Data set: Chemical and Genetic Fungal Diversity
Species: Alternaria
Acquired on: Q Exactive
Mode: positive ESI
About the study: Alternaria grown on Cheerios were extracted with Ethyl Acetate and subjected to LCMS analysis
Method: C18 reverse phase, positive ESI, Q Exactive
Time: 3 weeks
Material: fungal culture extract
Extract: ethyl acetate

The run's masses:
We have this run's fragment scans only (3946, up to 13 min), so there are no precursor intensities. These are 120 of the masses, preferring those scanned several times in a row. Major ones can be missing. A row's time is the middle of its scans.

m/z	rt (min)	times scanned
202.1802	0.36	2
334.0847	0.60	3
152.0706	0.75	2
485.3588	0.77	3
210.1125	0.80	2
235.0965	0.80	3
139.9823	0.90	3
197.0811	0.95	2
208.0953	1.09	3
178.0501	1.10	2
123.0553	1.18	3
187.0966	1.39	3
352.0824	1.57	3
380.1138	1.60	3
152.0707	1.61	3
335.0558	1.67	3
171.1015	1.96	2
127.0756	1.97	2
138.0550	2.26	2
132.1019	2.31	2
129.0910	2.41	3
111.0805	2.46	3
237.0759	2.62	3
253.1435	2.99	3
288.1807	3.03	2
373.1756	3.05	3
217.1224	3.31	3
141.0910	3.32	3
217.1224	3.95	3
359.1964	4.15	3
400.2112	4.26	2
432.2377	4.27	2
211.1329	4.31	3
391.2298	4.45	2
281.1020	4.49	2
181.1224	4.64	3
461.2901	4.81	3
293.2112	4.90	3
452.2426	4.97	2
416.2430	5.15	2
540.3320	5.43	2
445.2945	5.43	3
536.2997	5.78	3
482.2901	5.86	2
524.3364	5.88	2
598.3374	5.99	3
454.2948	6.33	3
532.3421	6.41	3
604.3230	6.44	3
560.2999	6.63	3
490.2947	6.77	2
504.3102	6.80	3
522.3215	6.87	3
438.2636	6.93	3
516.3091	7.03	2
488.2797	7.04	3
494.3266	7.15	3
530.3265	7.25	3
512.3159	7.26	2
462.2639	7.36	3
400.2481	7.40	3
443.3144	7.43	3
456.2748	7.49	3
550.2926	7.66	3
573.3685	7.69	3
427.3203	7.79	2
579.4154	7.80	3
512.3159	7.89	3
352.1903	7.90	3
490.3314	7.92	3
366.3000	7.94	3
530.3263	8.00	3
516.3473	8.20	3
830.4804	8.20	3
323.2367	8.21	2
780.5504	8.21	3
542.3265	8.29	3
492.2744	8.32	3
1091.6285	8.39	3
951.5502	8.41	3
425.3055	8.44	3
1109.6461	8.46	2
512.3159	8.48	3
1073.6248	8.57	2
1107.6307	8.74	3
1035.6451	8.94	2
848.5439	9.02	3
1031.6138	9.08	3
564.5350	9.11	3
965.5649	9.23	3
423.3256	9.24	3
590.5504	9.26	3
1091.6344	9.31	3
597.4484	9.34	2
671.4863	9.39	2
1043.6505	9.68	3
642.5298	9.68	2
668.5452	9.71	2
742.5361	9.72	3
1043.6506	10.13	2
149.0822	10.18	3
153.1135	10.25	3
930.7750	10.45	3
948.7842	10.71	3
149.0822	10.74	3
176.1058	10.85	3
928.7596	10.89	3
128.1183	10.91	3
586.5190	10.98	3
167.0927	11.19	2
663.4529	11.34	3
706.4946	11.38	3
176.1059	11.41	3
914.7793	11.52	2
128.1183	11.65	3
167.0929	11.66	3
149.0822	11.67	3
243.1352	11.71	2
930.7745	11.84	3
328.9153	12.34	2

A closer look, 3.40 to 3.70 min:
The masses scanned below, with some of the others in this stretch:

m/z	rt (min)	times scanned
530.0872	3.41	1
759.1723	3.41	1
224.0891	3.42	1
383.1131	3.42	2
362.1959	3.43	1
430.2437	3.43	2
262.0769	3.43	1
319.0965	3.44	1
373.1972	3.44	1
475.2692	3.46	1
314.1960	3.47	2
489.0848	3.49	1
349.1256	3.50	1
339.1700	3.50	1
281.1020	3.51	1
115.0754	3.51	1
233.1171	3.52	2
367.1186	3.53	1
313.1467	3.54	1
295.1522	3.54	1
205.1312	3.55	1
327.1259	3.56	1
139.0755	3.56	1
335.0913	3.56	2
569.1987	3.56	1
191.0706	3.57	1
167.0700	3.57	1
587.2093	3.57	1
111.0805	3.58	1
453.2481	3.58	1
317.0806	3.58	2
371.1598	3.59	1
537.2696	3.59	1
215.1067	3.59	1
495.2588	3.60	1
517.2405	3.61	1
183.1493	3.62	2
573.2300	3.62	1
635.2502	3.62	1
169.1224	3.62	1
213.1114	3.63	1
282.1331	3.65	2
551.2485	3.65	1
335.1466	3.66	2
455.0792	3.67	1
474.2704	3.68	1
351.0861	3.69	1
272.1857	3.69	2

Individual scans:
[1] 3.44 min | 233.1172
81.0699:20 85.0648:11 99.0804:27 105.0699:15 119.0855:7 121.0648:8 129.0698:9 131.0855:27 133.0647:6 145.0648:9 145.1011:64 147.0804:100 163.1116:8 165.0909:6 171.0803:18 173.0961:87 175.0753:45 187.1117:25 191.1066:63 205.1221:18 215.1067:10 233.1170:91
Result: Composition C14H17O3+; not identified further. Confidence 1.00.
Peaks:
  81.0699 C6H9+ (C8H8O3 lost)
  85.0648 C5H9O+ (C9H8O2 lost)
  99.0804 C6H11O+ (C8H6O2 lost)
  105.0699 C8H9+ (C6H8O3 lost)
  119.0855 C9H11+ (C5H6O3 lost)
  121.0648 C8H9O+ (C6H8O2 lost)
  129.0698 C10H9+ (C4H8O3 lost)
  131.0855 C10H11+ (C4H6O3 lost)
  133.0647 C9H9O+ (C5H8O2 lost)
  145.0648 C10H9O+ (C4H8O2 lost)
  145.1011 C11H13+ (C3H4O3 lost)
  147.0804 C10H11O+ (C4H6O2 lost)
  163.1116 C11H15O+ (C3H2O2 lost)
  165.0909 C10H13O2+ (C4H4O lost)
  171.0803 C12H11O+ (C2H6O2 lost)
  173.0961 C12H13O+ (C2H4O2 lost)
  175.0753 C11H11O2+ (C3H6O lost)
  187.1117 C13H15O+ (CH2O2 lost)
  191.1066 C12H15O2+ (C2H2O lost)
  205.1221 C13H17O2+ (CO lost)
  215.1067 C14H15O2+ (H2O lost)
  233.1170 precursor

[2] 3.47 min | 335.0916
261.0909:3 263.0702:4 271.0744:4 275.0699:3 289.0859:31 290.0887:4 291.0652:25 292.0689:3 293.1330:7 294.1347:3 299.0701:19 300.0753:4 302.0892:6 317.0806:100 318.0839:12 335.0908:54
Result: Composition C20H15O5+; not identified further. Confidence 1.00.
Peaks:
  289.0859 C19H13O3+ (CH2O2 lost)
  291.0652 C18H11O4+ (C2H4O lost)
  299.0701 C20H11O3+ (2 H2O lost)
  317.0806 C20H13O4+ (H2O lost)
  335.0908 precursor

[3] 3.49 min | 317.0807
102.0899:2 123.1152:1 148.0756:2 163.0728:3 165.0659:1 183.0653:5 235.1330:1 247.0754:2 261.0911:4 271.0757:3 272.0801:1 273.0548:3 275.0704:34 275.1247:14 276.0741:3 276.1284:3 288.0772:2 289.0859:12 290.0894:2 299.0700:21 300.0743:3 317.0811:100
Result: C20H13O4+; most likely C20H12O4 as [M+H]+. No structure assigned. Confidence 0.93.
Peaks:
  247.0754 C17H11O2+ (C3H2O2 lost)
  261.0911 C18H13O2+ (C2O2 lost)
  271.0757 C19H11O2+ (CH2O2 lost)
  275.0704 C18H11O3+ (C2H2O lost)
  289.0859 C19H13O3+ (CO lost)
  299.0700 C20H11O3+ (H2O lost)
  317.0811 precursor

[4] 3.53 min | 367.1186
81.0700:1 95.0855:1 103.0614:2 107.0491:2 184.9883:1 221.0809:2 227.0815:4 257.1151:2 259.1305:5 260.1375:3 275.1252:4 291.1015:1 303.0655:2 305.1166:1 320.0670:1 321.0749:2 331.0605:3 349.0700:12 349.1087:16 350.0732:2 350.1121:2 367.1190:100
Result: Neutral losses: H2O to 349.1087. By mass alone: 107.0491 C7H7O+, 95.0855 C7H11+, 81.0700 C6H9+.

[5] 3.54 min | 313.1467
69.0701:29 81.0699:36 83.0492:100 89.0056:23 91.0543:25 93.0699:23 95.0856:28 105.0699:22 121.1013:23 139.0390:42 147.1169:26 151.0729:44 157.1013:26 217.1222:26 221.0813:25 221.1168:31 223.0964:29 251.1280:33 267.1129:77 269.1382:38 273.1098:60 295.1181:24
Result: By mass alone: 157.1013 C12H13+, 139.0390 C7H7O3+, 105.0699 C8H9+, 95.0856 C7H11+, 93.0699 C7H9+, 91.0543 C7H7+, 83.0492 C5H7O+, 81.0699 C6H9+, 69.0701 C5H9+. Possible markers: 91.0543 (benzyl or tropylium).

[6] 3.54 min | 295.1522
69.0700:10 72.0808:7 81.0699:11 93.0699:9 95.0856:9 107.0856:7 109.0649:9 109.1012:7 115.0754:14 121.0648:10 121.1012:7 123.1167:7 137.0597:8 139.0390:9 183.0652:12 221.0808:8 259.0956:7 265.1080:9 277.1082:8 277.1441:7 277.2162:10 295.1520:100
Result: Tentative composition C14H24NaO5+. This ion alone may not settle the call. Confidence 0.90.
Peaks:
  69.0700 C5H9+
  81.0699 C6H9+
  93.0699 C7H9+
  95.0856 C7H11+
  107.0856 C8H11+ (C6H13NaO5 lost)
  109.0649 C7H9O+ (C7H15NaO4 lost)
  109.1012 C8H13+ (C6H11NaO5 lost)
  115.0754 C6H11O2+ (C8H13NaO3 lost)
  121.0648 C8H9O+
  123.1167 C9H15+ (C5H9NaO5 lost)
  137.0597 C8H9O2+
  139.0390 C7H7O3+
  183.0652 C9H11O4+
  295.1520 precursor

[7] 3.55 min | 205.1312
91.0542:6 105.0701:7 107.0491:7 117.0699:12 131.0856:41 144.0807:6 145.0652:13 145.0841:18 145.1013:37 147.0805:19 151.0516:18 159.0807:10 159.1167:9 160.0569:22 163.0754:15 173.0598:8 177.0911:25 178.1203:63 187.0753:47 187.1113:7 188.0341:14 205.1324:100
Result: Tentative composition C10H18N2NaO+. A better scan would help confirm this.

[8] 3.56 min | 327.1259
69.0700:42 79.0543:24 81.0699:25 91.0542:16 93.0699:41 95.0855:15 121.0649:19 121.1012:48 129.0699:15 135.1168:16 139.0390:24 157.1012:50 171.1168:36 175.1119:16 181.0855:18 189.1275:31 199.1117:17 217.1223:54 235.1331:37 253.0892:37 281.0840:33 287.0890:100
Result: Neutral losses: C2H6O to 281.0840. By mass alone: 171.1168 C13H15+, 157.1012 C12H13+, 139.0390 C7H7O3+, 129.0699 C10H9+, 121.0649 C8H9O+, 95.0855 C7H11+, 93.0699 C7H9+, 91.0542 C7H7+, 81.0699 C6H9+, 79.0543 C6H7+, 69.0700 C5H9+. Possible markers: 91.0542 (benzyl or tropylium).

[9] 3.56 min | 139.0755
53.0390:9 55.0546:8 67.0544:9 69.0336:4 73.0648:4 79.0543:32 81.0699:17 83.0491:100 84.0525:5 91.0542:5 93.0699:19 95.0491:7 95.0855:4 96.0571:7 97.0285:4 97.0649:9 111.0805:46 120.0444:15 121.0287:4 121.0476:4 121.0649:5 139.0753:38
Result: Composition C8H11O2+; not identified further. Confidence 1.00.
Peaks:
  53.0390 C4H5+ (C4H6O2 lost)
  55.0546 C4H7+ (C4H4O2 lost)
  67.0544 C5H7+ (C3H4O2 lost)
  69.0336 C4H5O+ (C4H6O lost)
  73.0648 C4H9O+ (C4H2O lost)
  79.0543 C6H7+ (C2H4O2 lost)
  81.0699 C6H9+ (C2H2O2 lost)
  83.0491 C5H7O+ (C3H4O lost)
  91.0542 C7H7+ (CH4O2 lost)
  93.0699 C7H9+ (CH2O2 lost)
  95.0491 C6H7O+ (C2H4O lost)
  95.0855 C7H11+ (CO2 lost)
  97.0285 C5H5O2+ (C3H6 lost)
  97.0649 C6H9O+ (C2H2O lost)
  111.0805 C7H11O+ (CO lost)
  121.0649 C8H9O+ (H2O lost)
  139.0753 precursor

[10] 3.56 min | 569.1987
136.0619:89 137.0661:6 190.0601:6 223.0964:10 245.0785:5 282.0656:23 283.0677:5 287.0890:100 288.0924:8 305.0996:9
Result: Composition C28H34NaO11+; not identified further. This ion alone may not settle the call. Confidence 0.95.
Peaks:
  223.0964 C12H15O4+
  245.0785 C12H14NaO4+
  287.0890 C14H16NaO5+
  305.0996 C14H18NaO6+

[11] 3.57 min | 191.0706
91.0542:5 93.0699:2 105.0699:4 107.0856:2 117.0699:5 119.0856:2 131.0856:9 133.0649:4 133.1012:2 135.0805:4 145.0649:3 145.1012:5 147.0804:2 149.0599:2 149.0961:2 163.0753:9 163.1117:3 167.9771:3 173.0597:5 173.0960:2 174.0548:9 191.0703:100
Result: Tentative composition C11H11O3+. A better scan would help confirm this. Confidence 0.88.
Peaks:
  91.0542 C7H7+ (C4H4O3 lost)
  93.0699 C7H9+ (C4H2O3 lost)
  105.0699 C8H9+ (C3H2O3 lost)
  107.0856 C8H11+ (C3O3 lost)
  117.0699 C9H9+ (C2H2O3 lost)
  119.0856 C9H11+ (C2O3 lost)
  133.0649 C9H9O+ (C2H2O2 lost)
  135.0805 C9H11O+ (C2O2 lost)
  145.0649 C10H9O+ (CH2O2 lost)
  147.0804 C10H11O+ (CO2 lost)
  149.0599 C9H9O2+ (C2H2O lost)
  163.0753 C10H11O2+ (CO lost)
  173.0597 C11H9O2+ (H2O lost)
  191.0703 precursor

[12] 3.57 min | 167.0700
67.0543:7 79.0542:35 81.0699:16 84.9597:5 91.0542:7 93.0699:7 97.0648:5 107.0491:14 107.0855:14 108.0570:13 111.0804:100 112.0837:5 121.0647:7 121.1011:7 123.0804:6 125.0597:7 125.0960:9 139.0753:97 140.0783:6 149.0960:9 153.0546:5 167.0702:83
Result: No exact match. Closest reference: 4-Methylcatechol, Cc1ccc(O)c(O)c1 ([M+H]+ 125.0597), shifted by +42.0106 (+C2H2O). Ion C9H11O3+, neutral C9H10O3. The scaffold is a hypothesis.
Peaks:
  67.0543 C5H7+ (C4H4O3 lost)
  79.0542 C6H7+ (C3H4O3 lost)
  81.0699 C6H9+ (C3H2O3 lost)
  97.0648 C6H9O+ (C3H2O2 lost)
  107.0491 C7H7O+ (C2H4O2 lost)
  111.0804 C7H11O+ (C2O2 lost)
  121.0647 C8H9O+ (CH2O2 lost)
  123.0804 C8H11O+ (CO2 lost)
  125.0597 C7H9O2+ (C2H2O lost)
  139.0753 C8H11O2+ (CO lost)
  167.0702 precursor

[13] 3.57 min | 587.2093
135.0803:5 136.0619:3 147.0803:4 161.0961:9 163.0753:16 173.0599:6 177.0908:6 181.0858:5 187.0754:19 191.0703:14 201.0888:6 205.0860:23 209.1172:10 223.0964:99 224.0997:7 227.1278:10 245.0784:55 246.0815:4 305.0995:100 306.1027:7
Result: Composition C28H36NaO12+; not identified further. Confidence 0.99.
Peaks:
  135.0803 C9H11O+
  147.0803 C10H11O+
  161.0961 C11H13O+
  163.0753 C10H11O2+
  173.0599 C11H9O2+
  177.0908 C11H13O2+
  181.0858 C10H13O3+
  187.0754 C12H11O2+
  191.0703 C11H11O3+
  201.0888 C11H14NaO2+
  205.0860 C12H13O3+
  209.1172 C12H17O3+
  223.0964 C12H15O4+
  227.1278 C12H19O4+
  245.0784 C12H14NaO4+
  305.0995 C14H18NaO6+

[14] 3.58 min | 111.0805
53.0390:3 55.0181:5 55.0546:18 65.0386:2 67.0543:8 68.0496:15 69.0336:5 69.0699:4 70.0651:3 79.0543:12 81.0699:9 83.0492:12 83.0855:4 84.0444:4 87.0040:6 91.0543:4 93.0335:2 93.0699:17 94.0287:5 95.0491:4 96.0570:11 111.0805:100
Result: Neutral losses: H2O to 93.0699, C2H4 to 83.0492, CH2O to 81.0699, CH4O to 79.0543. By mass alone: 95.0491 C6H7O+, 93.0699 C7H9+, 83.0855 C6H11+, 83.0492 C5H7O+, 81.0699 C6H9+, 79.0543 C6H7+, 70.0651 C4H8N+, 69.0699 C5H9+, 69.0336 C4H5O+, 68.0496 C4H6N+, 67.0543 C5H7+, 65.0386 C5H5+, 55.0546 C4H7+, 55.0181 C3H3O+, 53.0390 C4H5+.

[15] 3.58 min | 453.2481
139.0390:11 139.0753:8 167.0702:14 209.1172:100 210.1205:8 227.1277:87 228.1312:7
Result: Composition C24H37O8+; not identified further. Confidence 0.99.
Peaks:
  139.0390 C7H7O3+
  139.0753 C8H11O2+
  167.0702 C9H11O3+
  209.1172 C12H17O3+
  227.1277 C12H19O4+

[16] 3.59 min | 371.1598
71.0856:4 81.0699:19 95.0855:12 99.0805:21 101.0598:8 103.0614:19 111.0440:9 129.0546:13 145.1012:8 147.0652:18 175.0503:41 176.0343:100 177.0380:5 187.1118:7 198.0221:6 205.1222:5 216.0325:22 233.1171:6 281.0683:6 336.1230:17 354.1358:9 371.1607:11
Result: Tentative composition C20H23N2O5+. Confidence 0.61.
Peaks:
  71.0856 C5H11+
  81.0699 C6H9+
  95.0855 C7H11+
  99.0805 C6H11O+
  101.0598 C5H9O2+
  111.0440 C6H7O2+
  129.0546 C6H9O3+
  145.1012 C11H13+
  147.0652 C6H11O4+
  175.0503 C9H7N2O2+ (C11H16O3 lost)
  176.0343 C9H6NO3+ (C11H17NO2 lost)
  187.1118 C13H15O+ (C7H8N2O4 lost)
  205.1222 C13H17O2+ (C7H6N2O3 lost)
  233.1171 C14H17O3+ (C6H6N2O2 lost)
  336.1230 C20H18NO4+ (H2O + NH3 lost)
  371.1607 precursor

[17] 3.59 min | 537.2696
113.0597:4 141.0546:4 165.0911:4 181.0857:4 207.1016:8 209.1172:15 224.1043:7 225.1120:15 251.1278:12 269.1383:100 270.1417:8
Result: Composition C28H41O10+; not identified further. Confidence 0.99. Likely class: Pyrans.
Peaks:
  141.0546 C7H9O3+
  181.0857 C10H13O3+
  207.1016 C12H15O3+
  209.1172 C12H17O3+
  225.1120 C12H17O4+
  251.1278 C14H19O4+
  269.1383 C14H21O5+

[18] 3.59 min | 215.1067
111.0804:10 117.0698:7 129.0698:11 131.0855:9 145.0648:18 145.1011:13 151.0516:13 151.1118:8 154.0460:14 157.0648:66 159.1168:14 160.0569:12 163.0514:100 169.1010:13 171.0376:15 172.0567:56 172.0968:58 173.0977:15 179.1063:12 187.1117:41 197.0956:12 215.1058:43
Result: Tentative composition C14H15O2+.

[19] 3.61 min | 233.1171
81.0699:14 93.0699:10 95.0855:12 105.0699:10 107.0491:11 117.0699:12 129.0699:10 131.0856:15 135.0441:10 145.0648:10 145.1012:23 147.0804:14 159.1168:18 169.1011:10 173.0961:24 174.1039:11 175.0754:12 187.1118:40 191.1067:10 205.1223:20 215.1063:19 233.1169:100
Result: Level 3: related to the [M+H-H2O]+ ion of parthenolide, C=C1C(=O)OC2C1CCC(C)=CCCC1(C)OC21, with +O -CH2 (+1.9793 Da). Ion formula C14H17O3+. Treat the relationship as a lead only.
Peaks:
  81.0699 C6H9+ (C8H8O3 lost)
  93.0699 C7H9+ (C7H8O3 lost)
  95.0855 C7H11+ (C7H6O3 lost)
  105.0699 C8H9+ (C6H8O3 lost)
  107.0491 C7H7O+ (C7H10O2 lost)
  117.0699 C9H9+ (C5H8O3 lost)
  129.0699 C10H9+ (C4H8O3 lost)
  131.0856 C10H11+ (C4H6O3 lost)
  135.0441 C8H7O2+ (C6H10O lost)
  145.0648 C10H9O+ (C4H8O2 lost)
  145.1012 C11H13+ (C3H4O3 lost)
  147.0804 C10H11O+ (C4H6O2 lost)
  159.1168 C12H15+ (C2H2O3 lost)
  169.1011 C13H13+ (CH2O2 + H2O lost)
  173.0961 C12H13O+ (C2H4O2 lost)
  175.0754 C11H11O2+ (C3H6O lost)
  187.1118 C13H15O+ (CH2O2 lost)
  191.1067 C12H15O2+ (C2H2O lost)
  205.1223 C13H17O2+ (CO lost)
  215.1063 C14H15O2+ (H2O lost)
  233.1169 precursor

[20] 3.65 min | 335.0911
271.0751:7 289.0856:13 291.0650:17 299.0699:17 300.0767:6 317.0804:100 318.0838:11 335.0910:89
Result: C20H15O5+; most likely C20H14O5 as [M+H]+. No structure assigned. Confidence 0.88.
Ranked candidates for C20H14O5 [M+H]+:
  O=C1C=Cc2c3c4c(c(O)ccc4c4ccc(O)c1c24)C(O)CC3O (in silico): 0.13
  O=C1CC2C(=C3c4c2ccc(O)c4C(=O)CC3O)c2cccc(O)c21 (in silico): 0.04
  none of these: 0.83
Peaks:
  271.0751 C19H11O2+ (CH2O2 + H2O lost)
  289.0856 C19H13O3+ (CH2O2 lost)
  291.0650 C18H11O4+ (C2H4O lost)
  299.0699 C20H11O3+ (2 H2O lost)
  317.0804 C20H13O4+ (H2O lost)
  335.0910 precursor

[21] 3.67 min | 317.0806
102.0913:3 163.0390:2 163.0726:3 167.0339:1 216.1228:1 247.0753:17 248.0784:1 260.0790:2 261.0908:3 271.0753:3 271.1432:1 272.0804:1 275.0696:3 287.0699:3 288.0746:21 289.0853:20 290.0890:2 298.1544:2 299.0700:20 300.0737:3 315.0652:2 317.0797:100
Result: Comes out with scan 20, and together they fit one molecule, C20H14O5, as [M+H]+ there and [M+H-H2O]+ here. That would make the ion C20H13O4+.
Peaks:
  163.0390 C9H7O3+ (C11H6O lost)
  167.0339 C8H7O4+ (C12H6 lost)
  247.0753 C17H11O2+ (C3H2O2 lost)
  261.0908 C18H13O2+ (C2O2 lost)
  271.0753 C19H11O2+ (CH2O2 lost)
  275.0696 C18H11O3+ (C2H2O lost)
  287.0699 C19H11O3+ (CH2O lost)
  289.0853 C19H13O3+ (CO lost)
  299.0700 C20H11O3+ (H2O lost)
  317.0797 precursor

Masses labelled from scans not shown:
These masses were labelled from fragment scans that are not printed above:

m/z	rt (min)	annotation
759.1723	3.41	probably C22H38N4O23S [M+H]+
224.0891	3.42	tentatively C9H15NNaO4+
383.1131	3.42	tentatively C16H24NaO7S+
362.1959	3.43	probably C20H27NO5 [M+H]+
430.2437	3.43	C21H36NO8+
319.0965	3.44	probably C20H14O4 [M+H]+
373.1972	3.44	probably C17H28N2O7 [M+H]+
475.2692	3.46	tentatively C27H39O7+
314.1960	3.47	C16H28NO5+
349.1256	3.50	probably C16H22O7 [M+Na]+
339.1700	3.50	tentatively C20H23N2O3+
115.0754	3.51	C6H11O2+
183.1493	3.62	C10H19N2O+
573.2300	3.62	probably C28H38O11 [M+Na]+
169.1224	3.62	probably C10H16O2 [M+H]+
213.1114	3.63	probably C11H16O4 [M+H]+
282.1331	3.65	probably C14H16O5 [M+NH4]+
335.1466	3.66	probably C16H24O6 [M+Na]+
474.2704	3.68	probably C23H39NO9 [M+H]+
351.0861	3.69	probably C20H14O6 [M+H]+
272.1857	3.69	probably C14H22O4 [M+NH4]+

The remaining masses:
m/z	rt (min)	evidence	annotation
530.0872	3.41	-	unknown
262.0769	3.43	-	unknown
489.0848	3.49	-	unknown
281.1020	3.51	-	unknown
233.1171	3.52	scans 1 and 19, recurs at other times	C14H17O3+ (perhaps background, or a peak's tail)
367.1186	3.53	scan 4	unknown
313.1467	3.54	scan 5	unknown
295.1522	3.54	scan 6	tentatively C14H24NaO5+
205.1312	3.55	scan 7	tentatively C10H18N2NaO+
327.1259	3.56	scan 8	unknown
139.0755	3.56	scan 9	C8H11O2+
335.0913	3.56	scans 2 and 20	probably C20H14O5 [M+H]+
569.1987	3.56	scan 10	probably C28H34NaO11+
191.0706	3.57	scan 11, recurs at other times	tentatively C11H11O3+ (perhaps background, or a peak's tail)
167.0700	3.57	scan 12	probably C9H10O3 [M+H]+
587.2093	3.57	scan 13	C28H36NaO12+
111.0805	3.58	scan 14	unknown
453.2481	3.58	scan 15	C24H37O8+
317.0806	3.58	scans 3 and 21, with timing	probably [M+H-H2O]+ of the molecule that gives 335.0913 (C20H14O5)
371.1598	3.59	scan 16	tentatively C20H23N2O5+
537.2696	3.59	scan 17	C28H41O10+
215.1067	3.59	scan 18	tentatively C14H15O2+
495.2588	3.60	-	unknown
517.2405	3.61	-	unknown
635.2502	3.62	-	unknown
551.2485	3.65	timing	probably [M+H]+ of the molecule that gives 573.2300 (C28H38O11)
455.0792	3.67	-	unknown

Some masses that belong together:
- At 3.56 min, 2 masses probably come from one molecule, C20H14O5: 335.0913 [M+H]+ and 317.0806 [M+H-H2O]+.
- At 3.62 min, 2 masses probably come from one molecule, C28H38O11: 573.2300 [M+Na]+ and 551.2485 [M+H]+.